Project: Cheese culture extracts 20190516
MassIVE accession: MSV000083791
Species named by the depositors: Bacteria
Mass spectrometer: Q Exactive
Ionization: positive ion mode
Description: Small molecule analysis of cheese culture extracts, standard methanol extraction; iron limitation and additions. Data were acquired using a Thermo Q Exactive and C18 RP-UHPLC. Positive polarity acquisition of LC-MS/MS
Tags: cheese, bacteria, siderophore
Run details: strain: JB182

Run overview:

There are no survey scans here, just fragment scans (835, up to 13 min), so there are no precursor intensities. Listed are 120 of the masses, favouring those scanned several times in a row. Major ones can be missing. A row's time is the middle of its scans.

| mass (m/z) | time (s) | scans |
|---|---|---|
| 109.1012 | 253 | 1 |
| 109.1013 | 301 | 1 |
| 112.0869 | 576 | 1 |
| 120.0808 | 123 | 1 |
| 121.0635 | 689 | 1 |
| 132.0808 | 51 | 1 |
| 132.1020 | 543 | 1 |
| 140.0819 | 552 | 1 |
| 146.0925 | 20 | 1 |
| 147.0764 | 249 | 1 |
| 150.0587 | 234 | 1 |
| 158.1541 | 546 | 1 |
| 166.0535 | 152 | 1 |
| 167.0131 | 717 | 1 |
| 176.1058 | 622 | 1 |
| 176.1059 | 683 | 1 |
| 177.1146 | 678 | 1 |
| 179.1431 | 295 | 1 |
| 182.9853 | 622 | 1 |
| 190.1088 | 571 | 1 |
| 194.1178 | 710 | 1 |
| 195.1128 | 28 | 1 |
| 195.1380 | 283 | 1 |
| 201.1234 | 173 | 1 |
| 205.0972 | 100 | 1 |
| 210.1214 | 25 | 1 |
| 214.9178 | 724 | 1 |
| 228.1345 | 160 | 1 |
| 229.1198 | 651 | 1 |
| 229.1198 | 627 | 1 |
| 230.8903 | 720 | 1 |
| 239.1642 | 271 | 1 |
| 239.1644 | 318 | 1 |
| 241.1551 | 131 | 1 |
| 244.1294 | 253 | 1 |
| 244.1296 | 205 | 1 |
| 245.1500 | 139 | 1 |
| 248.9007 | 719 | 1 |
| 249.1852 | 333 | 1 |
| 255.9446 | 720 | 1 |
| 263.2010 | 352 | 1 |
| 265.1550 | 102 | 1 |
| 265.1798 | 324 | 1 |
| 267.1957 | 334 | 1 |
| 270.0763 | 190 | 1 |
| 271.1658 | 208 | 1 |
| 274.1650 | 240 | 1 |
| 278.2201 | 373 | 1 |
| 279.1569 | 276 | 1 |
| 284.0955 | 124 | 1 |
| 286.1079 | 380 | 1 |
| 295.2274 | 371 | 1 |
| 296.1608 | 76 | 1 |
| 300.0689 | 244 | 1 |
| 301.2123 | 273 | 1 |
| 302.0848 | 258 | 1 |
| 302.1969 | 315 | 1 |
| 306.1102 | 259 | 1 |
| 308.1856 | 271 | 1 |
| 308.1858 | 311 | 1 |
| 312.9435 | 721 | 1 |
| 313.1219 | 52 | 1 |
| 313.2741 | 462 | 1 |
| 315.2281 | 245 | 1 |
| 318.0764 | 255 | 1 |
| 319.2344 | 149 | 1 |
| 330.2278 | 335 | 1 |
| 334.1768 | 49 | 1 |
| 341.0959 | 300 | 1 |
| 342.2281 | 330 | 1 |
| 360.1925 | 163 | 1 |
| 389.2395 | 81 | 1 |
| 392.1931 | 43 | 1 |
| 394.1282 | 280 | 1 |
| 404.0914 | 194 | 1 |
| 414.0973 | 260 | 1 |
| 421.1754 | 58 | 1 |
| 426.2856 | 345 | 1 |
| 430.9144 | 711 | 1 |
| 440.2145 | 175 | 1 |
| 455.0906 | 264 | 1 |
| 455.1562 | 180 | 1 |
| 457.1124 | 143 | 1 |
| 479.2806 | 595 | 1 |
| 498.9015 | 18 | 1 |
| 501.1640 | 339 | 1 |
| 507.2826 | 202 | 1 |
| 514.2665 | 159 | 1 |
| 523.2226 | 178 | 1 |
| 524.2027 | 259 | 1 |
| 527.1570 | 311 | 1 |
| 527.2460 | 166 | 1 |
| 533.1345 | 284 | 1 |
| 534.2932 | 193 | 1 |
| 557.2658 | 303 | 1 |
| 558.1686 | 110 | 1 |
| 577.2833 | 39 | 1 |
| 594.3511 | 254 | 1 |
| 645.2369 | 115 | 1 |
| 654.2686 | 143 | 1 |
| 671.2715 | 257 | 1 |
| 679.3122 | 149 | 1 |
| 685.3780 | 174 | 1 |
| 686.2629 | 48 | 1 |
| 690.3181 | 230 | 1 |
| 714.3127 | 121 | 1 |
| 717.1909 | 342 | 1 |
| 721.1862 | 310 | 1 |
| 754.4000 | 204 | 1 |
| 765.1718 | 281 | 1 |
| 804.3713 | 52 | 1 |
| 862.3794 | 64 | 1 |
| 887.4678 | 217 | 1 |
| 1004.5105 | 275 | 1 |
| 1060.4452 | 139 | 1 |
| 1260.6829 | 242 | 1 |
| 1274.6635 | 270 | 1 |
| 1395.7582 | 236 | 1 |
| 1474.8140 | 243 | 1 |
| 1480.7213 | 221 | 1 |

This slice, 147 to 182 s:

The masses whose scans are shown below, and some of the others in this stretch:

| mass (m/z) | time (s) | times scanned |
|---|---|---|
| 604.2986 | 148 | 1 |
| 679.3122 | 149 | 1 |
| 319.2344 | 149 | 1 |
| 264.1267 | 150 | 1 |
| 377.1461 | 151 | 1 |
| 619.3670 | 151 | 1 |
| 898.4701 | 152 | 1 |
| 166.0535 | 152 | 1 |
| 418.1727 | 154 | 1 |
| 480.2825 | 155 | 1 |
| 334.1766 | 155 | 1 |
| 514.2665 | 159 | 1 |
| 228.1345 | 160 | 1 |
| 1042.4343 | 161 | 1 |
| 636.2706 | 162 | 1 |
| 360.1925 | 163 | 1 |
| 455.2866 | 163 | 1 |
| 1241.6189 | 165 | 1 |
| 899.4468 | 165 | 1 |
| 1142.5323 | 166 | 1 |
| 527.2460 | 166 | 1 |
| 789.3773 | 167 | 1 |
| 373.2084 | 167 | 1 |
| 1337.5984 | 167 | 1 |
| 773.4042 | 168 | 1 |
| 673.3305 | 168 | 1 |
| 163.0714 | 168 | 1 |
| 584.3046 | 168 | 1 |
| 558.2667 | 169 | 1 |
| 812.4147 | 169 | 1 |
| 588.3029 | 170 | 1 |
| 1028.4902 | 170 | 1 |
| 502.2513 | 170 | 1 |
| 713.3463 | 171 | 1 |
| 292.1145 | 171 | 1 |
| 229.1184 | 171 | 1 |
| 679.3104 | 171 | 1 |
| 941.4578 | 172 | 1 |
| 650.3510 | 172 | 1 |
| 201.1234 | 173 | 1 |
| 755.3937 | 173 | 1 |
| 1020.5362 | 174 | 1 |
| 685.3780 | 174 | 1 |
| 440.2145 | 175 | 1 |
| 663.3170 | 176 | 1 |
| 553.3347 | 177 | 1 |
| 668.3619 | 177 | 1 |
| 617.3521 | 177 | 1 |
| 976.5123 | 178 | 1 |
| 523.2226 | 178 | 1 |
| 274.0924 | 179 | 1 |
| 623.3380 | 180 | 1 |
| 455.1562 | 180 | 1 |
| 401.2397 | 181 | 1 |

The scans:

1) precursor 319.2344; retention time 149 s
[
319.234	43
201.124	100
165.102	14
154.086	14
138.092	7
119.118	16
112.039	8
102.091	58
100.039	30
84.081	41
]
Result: Likely formula C14H30N4O4 ([M+H]+, ion C14H31N4O4+).
Chance of each structure for C14H30N4O4 [M+H]+:
NCCCCCN(O)C(=O)CCC(=O)NCCCCCNO (in silico) 17%
NCCCCCN(O)C(=O)CCC(=O)N(O)CCCCCN (in silico) 4%
other 79%
Peak assignments:
84.081: C5H10N+
100.039: C4H6NO2+
102.091: C5H12NO+
112.039: C5H6NO2+
119.118: C5H15N2O+
138.092: C8H12NO+
154.086: C8H12NO2+
165.102: C9H13N2O+
201.124: C9H17N2O3+
319.234: precursor

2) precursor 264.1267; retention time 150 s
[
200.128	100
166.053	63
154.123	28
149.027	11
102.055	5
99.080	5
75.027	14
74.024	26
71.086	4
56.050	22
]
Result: Likely formula C11H21NO4S ([M+H]+, ion C11H22NO4S+).
Peak assignments:
56.050: C3H6N+
71.086: C5H11+
74.024: C2H4NO2+
75.027: C3H7S+
99.080: C6H11O+
102.055: C4H8NO2+
149.027: C5H9O3S+
154.123: C9H16NO+
166.053: C5H12NO3S+
200.128: C10H18NO3+

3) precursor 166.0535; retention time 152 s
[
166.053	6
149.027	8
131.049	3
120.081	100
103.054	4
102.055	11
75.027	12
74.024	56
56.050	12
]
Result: Composition C5H12NO3S+; not identified further. Much of the strong signal is not assigned to this ion.

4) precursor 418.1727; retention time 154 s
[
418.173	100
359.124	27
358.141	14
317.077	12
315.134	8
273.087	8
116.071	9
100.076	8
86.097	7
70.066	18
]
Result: Likely formula C19H23N5O6 ([M+H]+, ion C19H24N5O6+).
Peak assignments:
70.066: C4H8N+
86.097: C5H12N+
100.076: C5H10NO+
116.071: C5H10NO2+
273.087: C14H13N2O4+
315.134: C17H19N2O4+
317.077: C15H13N2O6+
358.141: C18H20N3O5+
359.124: C18H19N2O6+
418.173: precursor

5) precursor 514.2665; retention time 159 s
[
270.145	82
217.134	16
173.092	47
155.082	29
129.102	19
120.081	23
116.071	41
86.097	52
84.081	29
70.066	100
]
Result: Composition C26H36N5O6+; not identified further. Class: Polypeptides.
Peak assignments:
70.066: C4H8N+
84.081: C5H10N+
86.097: C5H12N+
116.071: C5H10NO2+
120.081: C8H10N+
129.102: C6H13N2O+
155.082: C7H11N2O2+
173.092: C7H13N2O3+
217.134: C13H17N2O+
270.145: C12H20N3O4+

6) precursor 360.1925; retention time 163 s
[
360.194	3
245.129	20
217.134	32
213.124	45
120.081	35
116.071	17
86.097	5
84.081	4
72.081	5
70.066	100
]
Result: Composition C19H26N3O4+; not identified further.
Peak assignments:
70.066: C4H8N+
72.081: C4H10N+
86.097: C5H12N+
116.071: C5H10NO2+
120.081: C8H10N+
213.124: C10H17N2O3+
217.134: C13H17N2O+
245.129: C14H17N2O2+
360.194: precursor

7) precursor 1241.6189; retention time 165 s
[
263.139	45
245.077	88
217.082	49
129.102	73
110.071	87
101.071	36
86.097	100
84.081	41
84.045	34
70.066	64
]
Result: Likely formula C27H43N7O9 ([2M+Na]+, ion C54H86N14NaO18+). This ion alone may not settle the call.
Peak assignments:
70.066: C4H8N+
84.045: C4H6NO+
84.081: C5H10N+
86.097: C5H12N+
101.071: C4H9N2O+
110.071: C5H8N3+
129.102: C6H13N2O+
217.082: C8H13N2O5+
263.139: C14H19N2O3+

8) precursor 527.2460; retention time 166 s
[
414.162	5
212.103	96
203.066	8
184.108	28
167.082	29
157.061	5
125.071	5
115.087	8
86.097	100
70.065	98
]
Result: Likely formula C22H34N6O9 ([M+H]+, ion C22H35N6O9+).
Peak assignments:
70.065: C4H8N+
86.097: C5H12N+
115.087: C5H11N2O+
125.071: C6H9N2O+
157.061: C6H9N2O3+
167.082: C8H11N2O2+
184.108: C8H14N3O2+
203.066: C7H11N2O5+
212.103: C9H14N3O3+
414.162: C16H24N5O8+

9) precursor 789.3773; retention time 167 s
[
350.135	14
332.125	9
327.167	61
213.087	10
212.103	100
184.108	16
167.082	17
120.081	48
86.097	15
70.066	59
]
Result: Likely formula C36H52N8O12 ([M+H]+, ion C36H53N8O12+).
Peak assignments:
70.066: C4H8N+
86.097: C5H12N+
120.081: C8H10N+
167.082: C8H11N2O2+
184.108: C8H14N3O2+
212.103: C9H14N3O3+
213.087: C9H13N2O4+
332.125: C16H18N3O5+

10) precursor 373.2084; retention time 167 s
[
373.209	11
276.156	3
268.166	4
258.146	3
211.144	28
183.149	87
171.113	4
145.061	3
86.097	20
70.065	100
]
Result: Composition C16H29N4O6+; not identified further.
Peak assignments:
70.065: C4H8N+
86.097: C5H12N+
171.113: C8H15N2O2+
183.149: C10H19N2O+
211.144: C11H19N2O2+
373.209: precursor

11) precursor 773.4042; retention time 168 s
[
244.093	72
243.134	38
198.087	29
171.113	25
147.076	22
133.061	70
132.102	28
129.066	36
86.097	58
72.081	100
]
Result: Likely formula C33H56N8O13 ([M+H]+, ion C33H57N8O13+).
Peak assignments:
72.081: C4H10N+
86.097: C5H12N+
129.066: C5H9N2O2+
132.102: C6H14NO2+
133.061: C4H9N2O3+
147.076: C5H11N2O3+
171.113: C8H15N2O2+
198.087: C8H12N3O3+
243.134: C11H19N2O4+
244.093: C9H14N3O5+

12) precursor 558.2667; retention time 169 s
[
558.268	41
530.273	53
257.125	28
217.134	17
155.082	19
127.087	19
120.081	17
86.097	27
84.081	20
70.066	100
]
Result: Losses from the precursor: CO to 530.273. Small ions: 155.082 C7H11N2O2+, 127.087 C6H11N2O+, 120.081 C8H10N+, 86.097 C5H12N+, 84.081 C5H10N+, 70.066 C4H8N+.

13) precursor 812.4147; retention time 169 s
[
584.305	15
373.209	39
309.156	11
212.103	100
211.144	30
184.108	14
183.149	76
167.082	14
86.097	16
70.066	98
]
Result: Composition C35H58N9O13+; not identified further.
Peak assignments:
70.066: C4H8N+
86.097: C5H12N+
167.082: C8H11N2O2+
183.149: C10H19N2O+
184.108: C8H14N3O2+
211.144: C11H19N2O2+
212.103: C9H14N3O3+
309.156: C14H21N4O4+

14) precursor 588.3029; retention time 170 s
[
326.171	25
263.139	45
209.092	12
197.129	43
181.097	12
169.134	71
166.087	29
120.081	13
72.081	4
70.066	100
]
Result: Tentatively CC(C)C(NC(=O)C1CCCN1)C(=O)NC(CCC(=O)O)C(=O)N1CCCC1C(=O)NC(Cc1ccccc1)C(=O)O or a related isomer (C29H41N5O8, [M+H]+).
Chance of each structure for C29H41N5O8 [M+H]+:
CC(C)C(NC(=O)C1CCCN1)C(=O)NC(CCC(=O)O)C(=O)N1CCCC1C(=O)NC(Cc1ccccc1)C(=O)O 39%
CC(C)C(N)C(=O)N1CCCC1C(=O)NC(CCC(=O)O)C(=O)N1CCCC1C(=O)NC(Cc1ccccc1)C(=O)O (in silico) 6%
other 55%
Peak assignments:
70.066: C4H8N+
72.081: C4H10N+
120.081: C8H10N+
166.087: C9H12NO2+
169.134: C9H17N2O+
181.097: C9H13N2O2+
197.129: C10H17N2O2+
209.092: C10H13N2O3+
263.139: C14H19N2O3+
326.171: C15H24N3O5+

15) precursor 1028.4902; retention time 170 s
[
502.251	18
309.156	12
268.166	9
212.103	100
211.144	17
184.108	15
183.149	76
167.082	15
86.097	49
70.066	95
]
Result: Small ions: 167.082 C8H11N2O2+, 86.097 C5H12N+, 70.066 C4H8N+.

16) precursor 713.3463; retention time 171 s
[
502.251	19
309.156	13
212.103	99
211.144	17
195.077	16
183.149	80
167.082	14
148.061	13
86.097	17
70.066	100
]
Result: Likely formula C30H48N8O12 ([M+H]+, ion C30H49N8O12+).
Peak assignments:
70.066: C4H8N+
86.097: C5H12N+
148.061: C5H10NO4+
167.082: C8H11N2O2+
183.149: C10H19N2O+
195.077: C9H11N2O3+
211.144: C11H19N2O2+
212.103: C9H14N3O3+
309.156: C14H21N4O4+
502.251: C21H36N5O9+

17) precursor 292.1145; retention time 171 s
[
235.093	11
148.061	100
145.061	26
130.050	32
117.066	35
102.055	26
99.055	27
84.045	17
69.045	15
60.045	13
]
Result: Tentatively Gly-Ser-Glu, NCC(=O)NC(CO)C(=O)NC(CCC(=O)O)C(=O)O or a related isomer (C10H17N3O7, [M+H]+).
Peak assignments:
60.045: C2H6NO+
69.045: C3H5N2+
84.045: C4H6NO+
99.055: C4H7N2O+
102.055: C4H8NO2+
117.066: C4H9N2O2+
130.050: C5H8NO3+
145.061: C5H9N2O3+
148.061: C5H10NO4+
235.093: C8H15N2O6+

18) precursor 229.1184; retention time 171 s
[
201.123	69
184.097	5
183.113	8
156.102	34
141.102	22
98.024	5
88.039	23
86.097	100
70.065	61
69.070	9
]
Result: Composition C10H17N2O4+; not identified further.
Chance of each structure:
CC(C)CC1NC(=O)C(CC(=O)O)NC1=O as [M+H]+ 8%
Asp-Ile, CCC(C)C(NC(=O)C(N)CC(=O)O)C(=O)O as [M+H-H2O]+ 5%
aspartylleucine, CC(C)CC(NC(=O)C(N)CC(=O)O)C(=O)O as [M+H-H2O]+ 4%
other 83%
Peak assignments:
69.070: C5H9+
70.065: C4H8N+
86.097: C5H12N+
88.039: C3H6NO2+
98.024: C4H4NO2+
141.102: C7H13N2O+
156.102: C8H14NO2+
183.113: C9H15N2O2+
184.097: C9H14NO3+
201.123: C9H17N2O3+

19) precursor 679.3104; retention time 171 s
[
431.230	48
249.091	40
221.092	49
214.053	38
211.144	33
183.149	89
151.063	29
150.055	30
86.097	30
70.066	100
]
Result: Likely formula C31H46N6O9S ([M+H]+, ion C31H47N6O9S+). Class: Polypeptides.
Peak assignments:
70.066: C4H8N+
86.097: C5H12N+
150.055: C8H8NO2+
151.063: C8H9NO2+•
183.149: C10H19N2O+
211.144: C11H19N2O2+
214.053: C9H12NO3S+
221.092: C11H13N2O3+

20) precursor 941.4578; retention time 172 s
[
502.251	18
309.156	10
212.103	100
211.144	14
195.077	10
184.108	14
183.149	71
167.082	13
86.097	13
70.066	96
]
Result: Likely formula C40H64N10O16 ([M+H]+, ion C40H65N10O16+).
Peak assignments:
70.066: C4H8N+
86.097: C5H12N+
167.082: C8H11N2O2+
183.149: C10H19N2O+
184.108: C8H14N3O2+
195.077: C9H11N2O3+
211.144: C11H19N2O2+
212.103: C9H14N3O3+

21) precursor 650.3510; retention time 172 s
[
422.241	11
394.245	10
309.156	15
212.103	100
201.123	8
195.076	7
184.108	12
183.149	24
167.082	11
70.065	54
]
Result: Likely formula C30H47N7O9 ([M+H]+, ion C30H48N7O9+).
Peak assignments:
70.065: C4H8N+
167.082: C8H11N2O2+
183.149: C10H19N2O+
184.108: C8H14N3O2+
195.076: C9H11N2O3+
201.123: C9H17N2O3+
212.103: C9H14N3O3+

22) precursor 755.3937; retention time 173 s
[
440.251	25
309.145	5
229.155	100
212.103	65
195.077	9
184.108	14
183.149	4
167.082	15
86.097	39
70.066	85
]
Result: Likely formula C33H54N8O12 ([M+H]+, ion C33H55N8O12+).
Peak assignments:
70.066: C4H8N+
86.097: C5H12N+
167.082: C8H11N2O2+
183.149: C10H19N2O+
184.108: C8H14N3O2+
195.077: C9H11N2O3+
212.103: C9H14N3O3+
229.155: C11H21N2O3+
309.145: C15H21N2O5+

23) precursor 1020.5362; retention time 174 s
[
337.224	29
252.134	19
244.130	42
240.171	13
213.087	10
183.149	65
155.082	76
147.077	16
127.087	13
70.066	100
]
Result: Small ions: 155.082 C7H11N2O2+, 147.077 C5H11N2O3+, 127.087 C6H11N2O+, 70.066 C4H8N+.

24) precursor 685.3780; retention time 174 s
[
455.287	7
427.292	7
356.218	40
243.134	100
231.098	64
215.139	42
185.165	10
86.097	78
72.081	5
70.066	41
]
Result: Likely formula C31H52N6O11 ([M+H]+, ion C31H53N6O11+). Class: Carboxylic acids and derivatives.
Peak assignments:
70.066: C4H8N+
72.081: C4H10N+
86.097: C5H12N+
185.165: C10H21N2O+
215.139: C10H19N2O3+
231.098: C9H15N2O5+
243.134: C11H19N2O4+
356.218: C17H30N3O5+

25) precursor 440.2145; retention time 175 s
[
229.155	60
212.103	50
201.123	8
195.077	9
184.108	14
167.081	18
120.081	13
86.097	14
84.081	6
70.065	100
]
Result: Ranked ion formulas (unconfirmed): C19H30N5O7+, score 0.36. Small ions: 167.081 C8H11N2O2+, 120.081 C8H10N+, 86.097 C5H12N+, 84.081 C5H10N+, 70.065 C4H8N+.

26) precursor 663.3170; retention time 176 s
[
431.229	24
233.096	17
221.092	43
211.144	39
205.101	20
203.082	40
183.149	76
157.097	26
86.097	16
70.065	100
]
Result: Likely formula C31H46N6O8S ([M+H]+, ion C31H47N6O8S+).
Peak assignments:
70.065: C4H8N+
86.097: C5H12N+
157.097: C7H13N2O2+
183.149: C10H19N2O+
203.082: C11H11N2O2+
211.144: C11H19N2O2+
221.092: C11H13N2O3+

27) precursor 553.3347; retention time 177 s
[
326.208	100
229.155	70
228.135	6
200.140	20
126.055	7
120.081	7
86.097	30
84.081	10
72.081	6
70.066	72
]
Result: Tentatively CCC(C)C(NC(=O)C(N)CC(N)=O)C(=O)N1CCCC1C(=O)N1CCCC1C(=O)NC(CC(C)C)C(=O)O or a related isomer (C26H44N6O7, [M+H]+). Class: Polypeptides.
Chance of each structure for C26H44N6O7 [M+H]+:
CCC(C)C(NC(=O)C(N)CC(N)=O)C(=O)N1CCCC1C(=O)N1CCCC1C(=O)NC(CC(C)C)C(=O)O 13%
other 87%
Peak assignments:
70.066: C4H8N+
72.081: C4H10N+
84.081: C5H10N+
86.097: C5H12N+
120.081: C8H10N+
126.055: C6H8NO2+
200.140: C9H18N3O2+
228.135: C10H18N3O3+
229.155: C11H21N2O3+
326.208: C16H28N3O4+

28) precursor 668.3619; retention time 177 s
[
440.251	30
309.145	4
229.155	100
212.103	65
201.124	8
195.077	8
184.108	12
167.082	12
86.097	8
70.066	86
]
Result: Likely formula C30H49N7O10 ([M+H]+, ion C30H50N7O10+).
Peak assignments:
70.066: C4H8N+
86.097: C5H12N+
167.082: C8H11N2O2+
184.108: C8H14N3O2+
195.077: C9H11N2O3+
201.124: C9H17N2O3+
212.103: C9H14N3O3+
229.155: C11H21N2O3+

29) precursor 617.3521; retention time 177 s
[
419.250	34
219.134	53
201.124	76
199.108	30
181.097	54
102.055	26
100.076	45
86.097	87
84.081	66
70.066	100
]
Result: Likely formula C27H48N6O10 ([M+H]+, ion C27H49N6O10+).
Chance of each structure for C27H48N6O10 [M+H]+:
O=C1CCC(=O)N(O)CCCCCNC(=O)CCC(=O)N(O)CCCCCN(O)C(=O)CCC(=O)N(O)CCCCCN1 21%
O=C1CCC(=O)N(O)CCCCCN(O)C(=O)CCC(=O)NCCCCCN(O)C(=O)CCC(=O)N(O)CCCCCN1 19%
other 60%
Peak assignments:
70.066: C4H8N+
84.081: C5H10N+
86.097: C5H12N+
100.076: C5H10NO+
102.055: C4H8NO2+
181.097: C9H13N2O2+
199.108: C9H15N2O3+
201.124: C9H17N2O3+
219.134: C9H19N2O4+
419.250: C18H35N4O7+

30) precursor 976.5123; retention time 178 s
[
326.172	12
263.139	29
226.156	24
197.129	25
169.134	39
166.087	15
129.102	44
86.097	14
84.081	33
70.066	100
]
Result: Best ion formula, uncertain: C44H70N11O14+. This ion alone may not settle the call.
Peak assignments:
70.066: C4H8N+
84.081: C5H10N+
86.097: C5H12N+
129.102: C6H13N2O+
166.087: C9H12NO2+
169.134: C9H17N2O+
197.129: C10H17N2O2+
226.156: C11H20N3O2+
263.139: C14H19N2O3+
326.172: C15H24N3O5+

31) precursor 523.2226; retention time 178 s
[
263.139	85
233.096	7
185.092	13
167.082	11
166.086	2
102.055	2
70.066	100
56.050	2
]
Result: Composition C24H35N4O7S+; not identified further.
Peak assignments:
70.066: C4H8N+
167.082: C8H11N2O2+
185.092: C8H13N2O3+
263.139: C14H19N2O3+

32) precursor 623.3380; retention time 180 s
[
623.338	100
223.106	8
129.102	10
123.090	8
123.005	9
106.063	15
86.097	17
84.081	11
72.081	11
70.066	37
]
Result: Likely formula C27H48N6O9 ([M+Na]+, ion C27H48N6NaO9+). Class: Macrolactams. This scan alone may not settle the call.
Peak assignments:
70.066: C4H8N+
72.081: C4H10N+
84.081: C5H10N+
86.097: C5H12N+
106.063: C5H9NNa+
123.005: C4H4NaO3+
123.090: C5H12N2Na+
129.102: C6H13N2O+
223.106: C9H16N2NaO3+
623.338: precursor

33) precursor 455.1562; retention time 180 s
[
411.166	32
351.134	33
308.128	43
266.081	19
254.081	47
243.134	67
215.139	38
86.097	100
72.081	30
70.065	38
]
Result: Ranked ion formulas (unconfirmed): C22H23N4O7+, score 0.53. The first would be C22H22N4O7 as [M+H]+. Under C22H23N4O7+: assigned product ions: 411.166 C21H23N4O5+, 351.134 C20H19N2O4+, 308.128 C19H18NO3+, 266.081 C16H12NO3+, 254.081 C15H12NO3+, 86.097 C5H12N+, 72.081 C4H10N+, 70.065 C4H8N+. Losses from the precursor: CO2 to 411.166.

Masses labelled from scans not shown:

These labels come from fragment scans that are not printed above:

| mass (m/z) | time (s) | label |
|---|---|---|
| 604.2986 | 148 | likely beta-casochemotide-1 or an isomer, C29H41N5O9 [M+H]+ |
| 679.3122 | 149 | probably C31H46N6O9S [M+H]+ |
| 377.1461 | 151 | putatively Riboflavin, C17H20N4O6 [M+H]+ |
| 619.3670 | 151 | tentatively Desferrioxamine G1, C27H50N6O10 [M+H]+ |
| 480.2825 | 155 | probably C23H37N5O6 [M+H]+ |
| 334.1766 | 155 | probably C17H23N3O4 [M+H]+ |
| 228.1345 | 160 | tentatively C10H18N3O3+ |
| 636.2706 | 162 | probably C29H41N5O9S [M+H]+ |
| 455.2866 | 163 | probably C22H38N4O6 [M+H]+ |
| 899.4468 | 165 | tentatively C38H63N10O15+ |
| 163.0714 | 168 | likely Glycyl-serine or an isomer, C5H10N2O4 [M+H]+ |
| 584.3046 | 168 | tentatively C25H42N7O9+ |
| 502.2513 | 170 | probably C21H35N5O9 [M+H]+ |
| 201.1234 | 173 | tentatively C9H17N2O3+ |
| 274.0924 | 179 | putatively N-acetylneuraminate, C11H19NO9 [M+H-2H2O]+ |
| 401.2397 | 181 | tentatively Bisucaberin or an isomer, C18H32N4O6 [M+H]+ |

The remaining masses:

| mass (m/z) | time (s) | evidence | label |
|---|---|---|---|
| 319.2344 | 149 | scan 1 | probably C14H30N4O4 [M+H]+ |
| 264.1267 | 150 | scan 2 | probably C11H21NO4S [M+H]+ |
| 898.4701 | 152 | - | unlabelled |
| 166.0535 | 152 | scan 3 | probably C5H12NO3S+ (the spectrum may be mixed) |
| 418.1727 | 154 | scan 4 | probably C19H23N5O6 [M+H]+ |
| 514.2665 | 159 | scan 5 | C26H36N5O6+ |
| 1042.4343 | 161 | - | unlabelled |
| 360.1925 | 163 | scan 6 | C19H26N3O4+ |
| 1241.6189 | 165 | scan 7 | probably C27H43N7O9 [2M+Na]+ |
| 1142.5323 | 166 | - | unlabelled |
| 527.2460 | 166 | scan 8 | probably C22H34N6O9 [M+H]+ |
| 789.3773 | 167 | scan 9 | probably C36H52N8O12 [M+H]+ |
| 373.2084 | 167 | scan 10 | C16H29N4O6+ |
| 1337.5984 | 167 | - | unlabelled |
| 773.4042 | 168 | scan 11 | probably C33H56N8O13 [M+H]+ |
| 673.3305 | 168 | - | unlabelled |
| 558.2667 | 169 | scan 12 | unlabelled |
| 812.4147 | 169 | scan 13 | C35H58N9O13+ |
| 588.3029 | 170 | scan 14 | tentatively CC(C)C(NC(=O)C1CCCN1)C(=O)NC(CCC(=O)O)C(=O)N1CCCC1C(=O)NC(Cc1ccccc1)C(=O)O or an isomer, C29H41N5O8 [M+H]+ |
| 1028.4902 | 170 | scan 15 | unlabelled |
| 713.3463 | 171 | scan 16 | probably C30H48N8O12 [M+H]+ |
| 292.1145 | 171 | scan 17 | tentatively Gly-Ser-Glu or an isomer, C10H17N3O7 [M+H]+ |
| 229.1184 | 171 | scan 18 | C10H17N2O4+ |
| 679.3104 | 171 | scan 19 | probably C31H46N6O9S [M+H]+ |
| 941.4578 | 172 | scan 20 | probably C40H64N10O16 [M+H]+ |
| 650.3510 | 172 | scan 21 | probably C30H47N7O9 [M+H]+ |
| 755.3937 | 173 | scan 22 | probably C33H54N8O12 [M+H]+ |
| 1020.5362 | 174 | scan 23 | unlabelled |
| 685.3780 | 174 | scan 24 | probably C31H52N6O11 [M+H]+ |
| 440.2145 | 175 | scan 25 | unlabelled |
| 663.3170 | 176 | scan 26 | probably C31H46N6O8S [M+H]+ |
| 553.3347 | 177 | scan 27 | tentatively CCC(C)C(NC(=O)C(N)CC(N)=O)C(=O)N1CCCC1C(=O)N1CCCC1C(=O)NC(CC(C)C)C(=O)O or an isomer, C26H44N6O7 [M+H]+ |
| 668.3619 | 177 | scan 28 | probably C30H49N7O10 [M+H]+ |
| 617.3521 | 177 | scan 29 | probably C27H48N6O10 [M+H]+ |
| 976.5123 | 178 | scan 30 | tentatively C44H70N11O14+ |
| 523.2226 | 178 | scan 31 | C24H35N4O7S+ |
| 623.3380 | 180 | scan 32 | probably C27H48N6O9 [M+Na]+ |
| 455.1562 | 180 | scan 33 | unlabelled |